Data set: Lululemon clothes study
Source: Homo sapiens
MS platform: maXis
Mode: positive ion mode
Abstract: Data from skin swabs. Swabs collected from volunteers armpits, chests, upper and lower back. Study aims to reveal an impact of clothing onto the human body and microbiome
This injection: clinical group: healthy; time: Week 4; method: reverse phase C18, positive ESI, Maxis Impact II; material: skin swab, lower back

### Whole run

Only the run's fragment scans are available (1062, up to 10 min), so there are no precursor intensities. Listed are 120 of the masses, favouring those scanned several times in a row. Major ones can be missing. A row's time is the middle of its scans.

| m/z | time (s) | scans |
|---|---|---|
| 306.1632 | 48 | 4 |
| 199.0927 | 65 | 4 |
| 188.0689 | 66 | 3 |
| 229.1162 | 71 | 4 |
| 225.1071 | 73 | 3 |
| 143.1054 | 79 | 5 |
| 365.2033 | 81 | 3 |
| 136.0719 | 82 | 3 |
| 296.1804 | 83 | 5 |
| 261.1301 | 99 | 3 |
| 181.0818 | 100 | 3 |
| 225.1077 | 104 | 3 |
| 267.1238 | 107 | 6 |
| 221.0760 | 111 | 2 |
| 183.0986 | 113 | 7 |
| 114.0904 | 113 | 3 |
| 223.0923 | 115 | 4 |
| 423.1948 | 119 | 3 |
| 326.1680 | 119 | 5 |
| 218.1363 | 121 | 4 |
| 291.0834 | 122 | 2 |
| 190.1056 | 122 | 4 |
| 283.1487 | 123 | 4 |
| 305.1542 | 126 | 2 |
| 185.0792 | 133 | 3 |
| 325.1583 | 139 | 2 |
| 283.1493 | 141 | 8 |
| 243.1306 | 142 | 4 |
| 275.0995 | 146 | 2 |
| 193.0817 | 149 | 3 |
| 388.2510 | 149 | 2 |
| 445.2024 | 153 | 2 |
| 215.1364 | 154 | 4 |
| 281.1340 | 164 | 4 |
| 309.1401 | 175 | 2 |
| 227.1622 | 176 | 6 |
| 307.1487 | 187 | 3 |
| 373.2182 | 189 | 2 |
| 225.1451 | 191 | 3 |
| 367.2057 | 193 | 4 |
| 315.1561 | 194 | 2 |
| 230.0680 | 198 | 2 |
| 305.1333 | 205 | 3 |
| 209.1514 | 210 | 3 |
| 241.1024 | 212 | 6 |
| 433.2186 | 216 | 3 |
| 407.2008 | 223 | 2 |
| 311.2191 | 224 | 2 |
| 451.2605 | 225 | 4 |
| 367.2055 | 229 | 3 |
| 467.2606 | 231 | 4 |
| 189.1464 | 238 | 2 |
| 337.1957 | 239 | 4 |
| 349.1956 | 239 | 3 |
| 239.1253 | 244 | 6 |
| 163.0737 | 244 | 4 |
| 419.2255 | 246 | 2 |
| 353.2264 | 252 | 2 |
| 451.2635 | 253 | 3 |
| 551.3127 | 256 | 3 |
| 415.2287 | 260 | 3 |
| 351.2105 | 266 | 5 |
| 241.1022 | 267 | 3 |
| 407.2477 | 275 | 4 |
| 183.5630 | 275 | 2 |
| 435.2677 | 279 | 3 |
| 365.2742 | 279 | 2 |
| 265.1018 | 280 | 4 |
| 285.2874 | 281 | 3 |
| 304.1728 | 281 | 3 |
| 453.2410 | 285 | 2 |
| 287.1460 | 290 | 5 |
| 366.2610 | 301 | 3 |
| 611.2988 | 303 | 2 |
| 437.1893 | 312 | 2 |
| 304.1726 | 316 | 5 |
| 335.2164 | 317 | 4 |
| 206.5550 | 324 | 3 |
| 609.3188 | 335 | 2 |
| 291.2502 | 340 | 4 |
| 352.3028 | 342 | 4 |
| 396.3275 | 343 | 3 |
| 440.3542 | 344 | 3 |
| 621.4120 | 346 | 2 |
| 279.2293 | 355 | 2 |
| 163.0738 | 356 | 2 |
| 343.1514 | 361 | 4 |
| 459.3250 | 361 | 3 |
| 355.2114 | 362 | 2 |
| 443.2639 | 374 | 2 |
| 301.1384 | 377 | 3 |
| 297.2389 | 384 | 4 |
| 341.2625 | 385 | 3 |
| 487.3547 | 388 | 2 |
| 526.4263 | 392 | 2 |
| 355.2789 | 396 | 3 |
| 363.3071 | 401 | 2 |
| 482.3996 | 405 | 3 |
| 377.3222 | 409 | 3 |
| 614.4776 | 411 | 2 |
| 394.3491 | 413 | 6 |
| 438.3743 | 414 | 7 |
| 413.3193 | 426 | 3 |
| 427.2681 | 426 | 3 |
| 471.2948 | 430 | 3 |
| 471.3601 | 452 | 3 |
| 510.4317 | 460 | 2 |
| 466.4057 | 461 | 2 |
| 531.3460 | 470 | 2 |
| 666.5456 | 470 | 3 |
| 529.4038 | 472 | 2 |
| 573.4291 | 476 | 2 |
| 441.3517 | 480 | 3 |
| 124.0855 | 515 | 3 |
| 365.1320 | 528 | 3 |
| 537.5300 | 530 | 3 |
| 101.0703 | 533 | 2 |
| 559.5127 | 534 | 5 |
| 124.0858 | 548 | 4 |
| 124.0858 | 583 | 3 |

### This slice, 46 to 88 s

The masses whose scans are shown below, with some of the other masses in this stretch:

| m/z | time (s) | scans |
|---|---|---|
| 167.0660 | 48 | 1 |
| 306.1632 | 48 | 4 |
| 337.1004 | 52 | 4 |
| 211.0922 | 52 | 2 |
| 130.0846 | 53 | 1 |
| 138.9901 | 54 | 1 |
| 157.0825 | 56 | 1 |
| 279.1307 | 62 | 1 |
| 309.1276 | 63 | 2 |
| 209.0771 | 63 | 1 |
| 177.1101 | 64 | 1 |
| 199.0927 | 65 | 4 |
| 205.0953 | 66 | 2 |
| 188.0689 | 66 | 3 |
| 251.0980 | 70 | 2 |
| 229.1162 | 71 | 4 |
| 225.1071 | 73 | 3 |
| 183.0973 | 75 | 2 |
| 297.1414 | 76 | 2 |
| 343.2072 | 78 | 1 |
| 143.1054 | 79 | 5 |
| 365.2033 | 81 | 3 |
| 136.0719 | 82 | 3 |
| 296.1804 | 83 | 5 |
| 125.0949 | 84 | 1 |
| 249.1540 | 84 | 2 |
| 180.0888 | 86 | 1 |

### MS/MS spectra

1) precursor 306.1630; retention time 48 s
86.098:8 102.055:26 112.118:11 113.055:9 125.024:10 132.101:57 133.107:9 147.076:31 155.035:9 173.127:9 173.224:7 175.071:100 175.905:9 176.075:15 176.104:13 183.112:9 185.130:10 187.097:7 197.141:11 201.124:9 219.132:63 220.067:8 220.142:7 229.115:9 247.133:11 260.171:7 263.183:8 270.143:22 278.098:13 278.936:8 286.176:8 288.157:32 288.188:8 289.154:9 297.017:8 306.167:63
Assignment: Ion formula probably C12H24N3O6+. This scan alone may not settle the call.
Assigned peaks: m/z 86.098 C5H12N+ | m/z 102.055 C4H8NO2+ | m/z 125.024 C6H5O3+ | m/z 132.101 C6H14NO2+ (C6H10N2O4 lost) | m/z 147.076 C5H11N2O3+ (C7H13NO3 lost) | m/z 155.035 C7H7O4+ | m/z 173.127 C8H17N2O2+ (C4H7NO4 lost) | m/z 175.071 C6H11N2O4+ (C6H13NO2 lost) | m/z 176.104 C6H14N3O3+ (C6H10O3 lost) | m/z 183.112 C9H15N2O2+ (C3H9NO4 lost) | m/z 185.130 C9H17N2O2+ (C3H7NO4 lost) | m/z 187.097 C9H15O4+ (C3H9N3O2 lost) | m/z 201.124 C9H17N2O3+ (C3H7NO3 lost) | m/z 219.132 C9H19N2O4+ (C3H5NO2 lost) | m/z 270.143 C12H20N3O4+ (2 H2O lost) | m/z 288.157 C12H22N3O5+ (H2O lost) | m/z 306.167 C12H24N3O6+ (precursor)
Possible structures for C12H23N3O6 [M+H]+ (probability): Leu-Ser-Ser, CC(C)CC(N)C(=O)NC(CO)C(=O)NC(CO)C(=O)O (11%) | Ser-Ser-Ile, CCC(C)C(NC(=O)C(CO)NC(=O)C(N)CO)C(=O)O (9%) | Ser-Ser-Leu, CC(C)CC(NC(=O)C(CO)NC(=O)C(N)CO)C(=O)O (9%) | none of these (71%)

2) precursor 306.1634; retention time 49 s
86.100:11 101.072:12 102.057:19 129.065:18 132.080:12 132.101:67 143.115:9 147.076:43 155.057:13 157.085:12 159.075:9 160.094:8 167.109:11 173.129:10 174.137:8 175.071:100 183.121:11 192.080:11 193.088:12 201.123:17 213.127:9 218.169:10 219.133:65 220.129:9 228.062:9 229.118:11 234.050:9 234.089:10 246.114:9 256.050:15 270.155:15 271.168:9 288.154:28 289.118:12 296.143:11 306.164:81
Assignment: Ion formula probably C12H24N3O6+. This scan alone may not settle the call.
Assigned peaks: m/z 101.072 C4H9N2O+ | m/z 102.057 C4H8NO2+ | m/z 129.065 C5H9N2O2+ (C7H15NO4 lost) | m/z 132.080 C9H10N+ | m/z 132.101 C6H14NO2+ (C6H10N2O4 lost) | m/z 147.076 C5H11N2O3+ (C7H13NO3 lost) | m/z 155.057 C4H11O6+ (C8H13N3 lost) | m/z 159.075 C6H11N2O3+ (C6H13NO3 lost) | m/z 167.109 C10H15O2+ (C2H9N3O4 lost) | m/z 173.129 C8H17N2O2+ (C4H7NO4 lost) | m/z 175.071 C6H11N2O4+ (C6H13NO2 lost) | m/z 193.088 C11H13O3+ | m/z 201.123 C9H17N2O3+ (C3H7NO3 lost) | m/z 219.133 C9H19N2O4+ (C3H5NO2 lost) | m/z 220.129 C8H18N3O4+ (C4H6O2 lost) | m/z 229.118 C10H17N2O4+ (C2H7NO2 lost) | m/z 288.154 C12H22N3O5+ (H2O lost) | m/z 306.164 C12H24N3O6+ (precursor)
Possible structures for C12H23N3O6 [M+H]+ (probability): Leu-Ser-Ser, CC(C)CC(N)C(=O)NC(CO)C(=O)NC(CO)C(=O)O (11%) | Ser-Ser-Ile, CCC(C)C(NC(=O)C(CO)NC(=O)C(N)CO)C(=O)O (9%) | Ser-Ser-Leu, CC(C)CC(NC(=O)C(CO)NC(=O)C(N)CO)C(=O)O (9%) | none of these (71%)

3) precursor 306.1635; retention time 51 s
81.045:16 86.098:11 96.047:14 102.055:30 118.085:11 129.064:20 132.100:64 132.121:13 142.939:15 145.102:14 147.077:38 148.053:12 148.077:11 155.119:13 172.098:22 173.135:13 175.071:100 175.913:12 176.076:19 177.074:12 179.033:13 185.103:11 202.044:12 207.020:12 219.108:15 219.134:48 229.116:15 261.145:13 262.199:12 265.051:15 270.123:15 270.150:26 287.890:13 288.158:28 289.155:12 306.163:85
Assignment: Ion formula probably C12H24N3O6+. This scan alone may not settle the call.
Assigned peaks: m/z 81.045 C4H5N2+ | m/z 86.098 C5H12N+ | m/z 102.055 C4H8NO2+ | m/z 118.085 C5H12NO2+ (C7H12N2O4 lost) | m/z 129.064 C5H9N2O2+ (C7H15NO4 lost) | m/z 132.100 C6H14NO2+ (C6H10N2O4 lost) | m/z 145.102 C11H13+ | m/z 147.077 C5H11N2O3+ (C7H13NO3 lost) | m/z 155.119 C8H15N2O+ (C4H9NO5 lost) | m/z 172.098 C8H14NO3+ (C4H10N2O3 lost) | m/z 175.071 C6H11N2O4+ (C6H13NO2 lost) | m/z 219.134 C9H19N2O4+ (C3H5NO2 lost) | m/z 229.116 C10H17N2O4+ (C2H7NO2 lost) | m/z 261.145 C11H21N2O5+ (CH3NO lost) | m/z 288.158 C12H22N3O5+ (H2O lost) | m/z 306.163 C12H24N3O6+ (precursor)
Possible structures for C12H23N3O6 [M+H]+ (probability): Leu-Ser-Ser, CC(C)CC(N)C(=O)NC(CO)C(=O)NC(CO)C(=O)O (11%) | Ser-Ser-Ile, CCC(C)C(NC(=O)C(CO)NC(=O)C(N)CO)C(=O)O (9%) | Ser-Ser-Leu, CC(C)CC(NC(=O)C(CO)NC(=O)C(N)CO)C(=O)O (9%) | none of these (71%)

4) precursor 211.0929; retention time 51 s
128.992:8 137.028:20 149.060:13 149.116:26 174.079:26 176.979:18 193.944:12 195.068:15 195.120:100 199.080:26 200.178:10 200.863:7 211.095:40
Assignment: Ion formula probably C9H16NaO4+. Another ion of the same compound would help confirm this. Much of the strong signal is not assigned to this ion.

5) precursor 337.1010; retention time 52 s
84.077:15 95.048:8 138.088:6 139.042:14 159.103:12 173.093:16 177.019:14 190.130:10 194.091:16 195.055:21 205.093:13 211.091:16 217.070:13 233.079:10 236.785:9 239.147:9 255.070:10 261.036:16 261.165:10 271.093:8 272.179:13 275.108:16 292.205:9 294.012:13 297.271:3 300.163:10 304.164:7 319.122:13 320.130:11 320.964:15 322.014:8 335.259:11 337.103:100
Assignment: Ion formula probably C18H18NaO5+. Another ion of the same compound would help confirm this.

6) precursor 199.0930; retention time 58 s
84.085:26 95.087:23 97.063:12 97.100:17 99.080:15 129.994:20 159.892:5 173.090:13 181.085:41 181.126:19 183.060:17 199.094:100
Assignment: C8H16NaO4+; most likely C8H16O4 as [M+Na]+. No structure assigned. Another ion of the same compound would help confirm this.
Assigned peaks: m/z 95.087 C7H11+ | m/z 97.063 C4H10NaO+ (C4H6O3 lost) | m/z 97.100 C7H13+ (CH3NaO4 lost) | m/z 99.080 C6H11O+ (C2H5NaO3 lost) | m/z 181.085 C8H14NaO3+ (H2O lost) | m/z 199.094 C8H16NaO4+ (precursor)

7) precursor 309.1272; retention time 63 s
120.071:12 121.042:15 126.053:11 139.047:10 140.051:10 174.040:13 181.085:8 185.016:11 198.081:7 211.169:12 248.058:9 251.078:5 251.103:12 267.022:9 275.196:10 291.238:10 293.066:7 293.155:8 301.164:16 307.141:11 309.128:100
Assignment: Ion formula probably C14H22NaO6+. Another ion of the same compound would help confirm this.

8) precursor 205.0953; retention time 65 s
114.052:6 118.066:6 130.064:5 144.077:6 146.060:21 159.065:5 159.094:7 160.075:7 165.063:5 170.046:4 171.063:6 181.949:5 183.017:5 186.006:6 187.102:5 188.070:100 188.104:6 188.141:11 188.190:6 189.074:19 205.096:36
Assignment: Likely Tryptophan, NC(Cc1c[nH]c2ccccc12)C(=O)O (C11H12N2O2, [M+H]+). Likely class: Indoles and derivatives. This scan alone may not settle the call.
Assigned peaks: m/z 118.066 C8H8N+ (*c1c[nH]c2ccccc12) | m/z 130.064 C9H8N+ indolylmethyl (quinolinium) | m/z 146.060 C9H8NO+ (C2H5NO lost) | m/z 160.075 C10H10NO+ (CH3NO lost) | m/z 188.070 C11H10NO2+ (NH3 lost) | m/z 205.096 C11H13N2O2+ (precursor)
Possible structures for C11H12N2O2 [M+H]+ (probability): Tryptophan, NC(Cc1c[nH]c2ccccc12)C(=O)O (79%) | none of these (21%)

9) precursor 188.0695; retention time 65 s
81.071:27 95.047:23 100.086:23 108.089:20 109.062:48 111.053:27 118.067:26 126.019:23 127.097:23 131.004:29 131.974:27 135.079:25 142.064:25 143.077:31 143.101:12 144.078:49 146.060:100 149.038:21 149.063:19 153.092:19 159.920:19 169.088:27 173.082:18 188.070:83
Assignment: Elutes with scan 8, and the two masses fit one molecule, C11H12N2O2, as [M+H]+ there and [M+H-NH3]+ here. That would make the ion C11H10NO2+.

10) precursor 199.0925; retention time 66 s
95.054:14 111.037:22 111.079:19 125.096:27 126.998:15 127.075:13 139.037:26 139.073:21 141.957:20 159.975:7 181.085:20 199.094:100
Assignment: Ion formula probably C8H16NaO4+. Another ion of the same compound would help confirm this.
Assigned peaks: m/z 111.079 C5H12NaO+ (C3H4O3 lost) | m/z 139.037 C5H8NaO3+ (C3H8O lost) | m/z 139.073 C6H12NaO2+ (C2H4O2 lost) | m/z 181.085 C8H14NaO3+ (H2O lost) | m/z 199.094 C8H16NaO4+ (precursor)

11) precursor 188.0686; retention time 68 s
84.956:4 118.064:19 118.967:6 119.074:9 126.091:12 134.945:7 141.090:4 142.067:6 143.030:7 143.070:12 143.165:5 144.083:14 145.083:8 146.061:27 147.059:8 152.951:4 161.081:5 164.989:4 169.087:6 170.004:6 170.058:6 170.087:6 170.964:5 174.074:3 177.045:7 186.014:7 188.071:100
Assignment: Elutes with scan 8, and together they fit one molecule, C11H12N2O2, as [M+H]+ there and [M+H-NH3]+ here. The ion is then C11H10NO2+.

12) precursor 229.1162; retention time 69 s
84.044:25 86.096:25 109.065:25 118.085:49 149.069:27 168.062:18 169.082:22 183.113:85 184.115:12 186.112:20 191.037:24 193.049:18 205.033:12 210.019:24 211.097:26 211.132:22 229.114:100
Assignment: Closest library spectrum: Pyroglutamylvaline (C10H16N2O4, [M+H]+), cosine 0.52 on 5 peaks; too weak to name it. Candidate ion formulas, none certain: C10H17N2O4+, score 0.23. Losses from the precursor: HNCO to 186.112, CH2O2 to 183.113. Low-mass fragments fit 118.085 C5H12NO2+, 86.096 C5H12N+.

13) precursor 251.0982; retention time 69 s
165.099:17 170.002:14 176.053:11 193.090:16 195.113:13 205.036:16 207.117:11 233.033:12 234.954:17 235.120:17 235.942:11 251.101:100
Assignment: Ion formula probably C10H16N2NaO4+. Another ion of the same compound would help confirm this.

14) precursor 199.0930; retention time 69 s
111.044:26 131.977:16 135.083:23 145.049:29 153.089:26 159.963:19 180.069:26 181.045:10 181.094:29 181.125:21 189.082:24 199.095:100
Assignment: Ion formula probably C8H16NaO4+. Another ion of the same compound would help confirm this.

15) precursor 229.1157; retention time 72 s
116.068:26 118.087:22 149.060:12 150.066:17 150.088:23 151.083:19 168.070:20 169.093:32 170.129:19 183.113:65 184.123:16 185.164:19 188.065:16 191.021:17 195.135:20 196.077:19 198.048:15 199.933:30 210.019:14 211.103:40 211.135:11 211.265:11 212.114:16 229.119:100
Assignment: The ion is C10H17N2O4+. This scan alone may not settle the call.

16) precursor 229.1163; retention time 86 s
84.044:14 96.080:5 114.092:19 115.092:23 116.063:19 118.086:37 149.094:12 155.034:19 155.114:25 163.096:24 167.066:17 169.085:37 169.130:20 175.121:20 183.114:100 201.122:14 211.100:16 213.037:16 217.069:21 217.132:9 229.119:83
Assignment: C10H17N2O4+; most likely C10H16N2O4 as [M+H]+. No structure assigned. Likely class: Carboxylic acids and derivatives. This scan alone may not settle the call.
Assigned peaks: m/z 84.044 C4H6NO+ (C6H11NO3 lost) | m/z 96.080 C6H10N+ (C4H7NO4 lost) | m/z 114.092 C6H12NO+ (C4H5NO3 lost) | m/z 118.086 C5H12NO2+ (C5H5NO2 lost) | m/z 155.034 C7H7O4+ (C3H10N2 lost) | m/z 163.096 C7H15O4+ (C3H2N2 lost) | m/z 169.085 C9H13O3+ (CH4N2O lost) | m/z 183.114 C9H15N2O2+ (CH2O2 lost) | m/z 201.122 C9H17N2O3+ (CO lost) | m/z 229.119 C10H17N2O4+ (precursor)

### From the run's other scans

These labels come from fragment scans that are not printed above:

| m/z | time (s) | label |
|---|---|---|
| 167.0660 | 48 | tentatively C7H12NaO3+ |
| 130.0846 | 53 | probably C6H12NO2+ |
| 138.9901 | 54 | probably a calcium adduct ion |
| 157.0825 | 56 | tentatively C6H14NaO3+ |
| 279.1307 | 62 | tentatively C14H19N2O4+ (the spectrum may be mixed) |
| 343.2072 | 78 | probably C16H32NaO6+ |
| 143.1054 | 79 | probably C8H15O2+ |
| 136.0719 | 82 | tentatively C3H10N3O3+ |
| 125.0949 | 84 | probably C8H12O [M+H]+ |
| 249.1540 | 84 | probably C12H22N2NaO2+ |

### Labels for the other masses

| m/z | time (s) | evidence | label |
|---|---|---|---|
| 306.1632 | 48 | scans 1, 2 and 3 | tentatively C12H24N3O6+ |
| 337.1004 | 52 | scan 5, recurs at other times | tentatively C18H18NaO5+ (perhaps background, or a peak's tail) |
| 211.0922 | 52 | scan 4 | tentatively C9H16NaO4+ (the spectrum may be mixed) |
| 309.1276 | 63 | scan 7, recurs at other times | tentatively C14H22NaO6+ (perhaps background, or a peak's tail) |
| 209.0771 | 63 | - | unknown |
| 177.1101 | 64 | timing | probably [M+H]+ of the molecule that gives 199.0927 (C8H16O4) |
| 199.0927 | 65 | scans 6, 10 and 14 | probably C8H16O4 [M+Na]+ |
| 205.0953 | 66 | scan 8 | likely Tryptophan, C11H12N2O2 [M+H]+ |
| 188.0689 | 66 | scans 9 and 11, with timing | probably [M+H-NH3]+ of the molecule that gives 205.0953 (likely Tryptophan) |
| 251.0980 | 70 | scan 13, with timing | probably [M+Na]+ of the molecule that gives 229.1162 (C10H16N2O4) |
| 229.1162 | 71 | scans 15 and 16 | probably C10H16N2O4 [M+H]+ |
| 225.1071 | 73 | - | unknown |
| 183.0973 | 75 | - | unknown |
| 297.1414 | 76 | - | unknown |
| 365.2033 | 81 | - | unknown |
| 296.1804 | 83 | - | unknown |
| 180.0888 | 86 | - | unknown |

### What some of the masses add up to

- At 65 s, 2 masses probably come from one molecule, C8H16O4: 199.0927 [M+Na]+ and 177.1101 [M+H]+.
- At 66 s, 2 masses probably come from one molecule, likely Tryptophan (C11H12N2O2): 205.0953 [M+H]+ and 188.0689 [M+H-NH3]+.
- At 71 s, 2 masses probably come from one molecule, C10H16N2O4: 229.1162 [M+H]+ and 251.0980 [M+Na]+.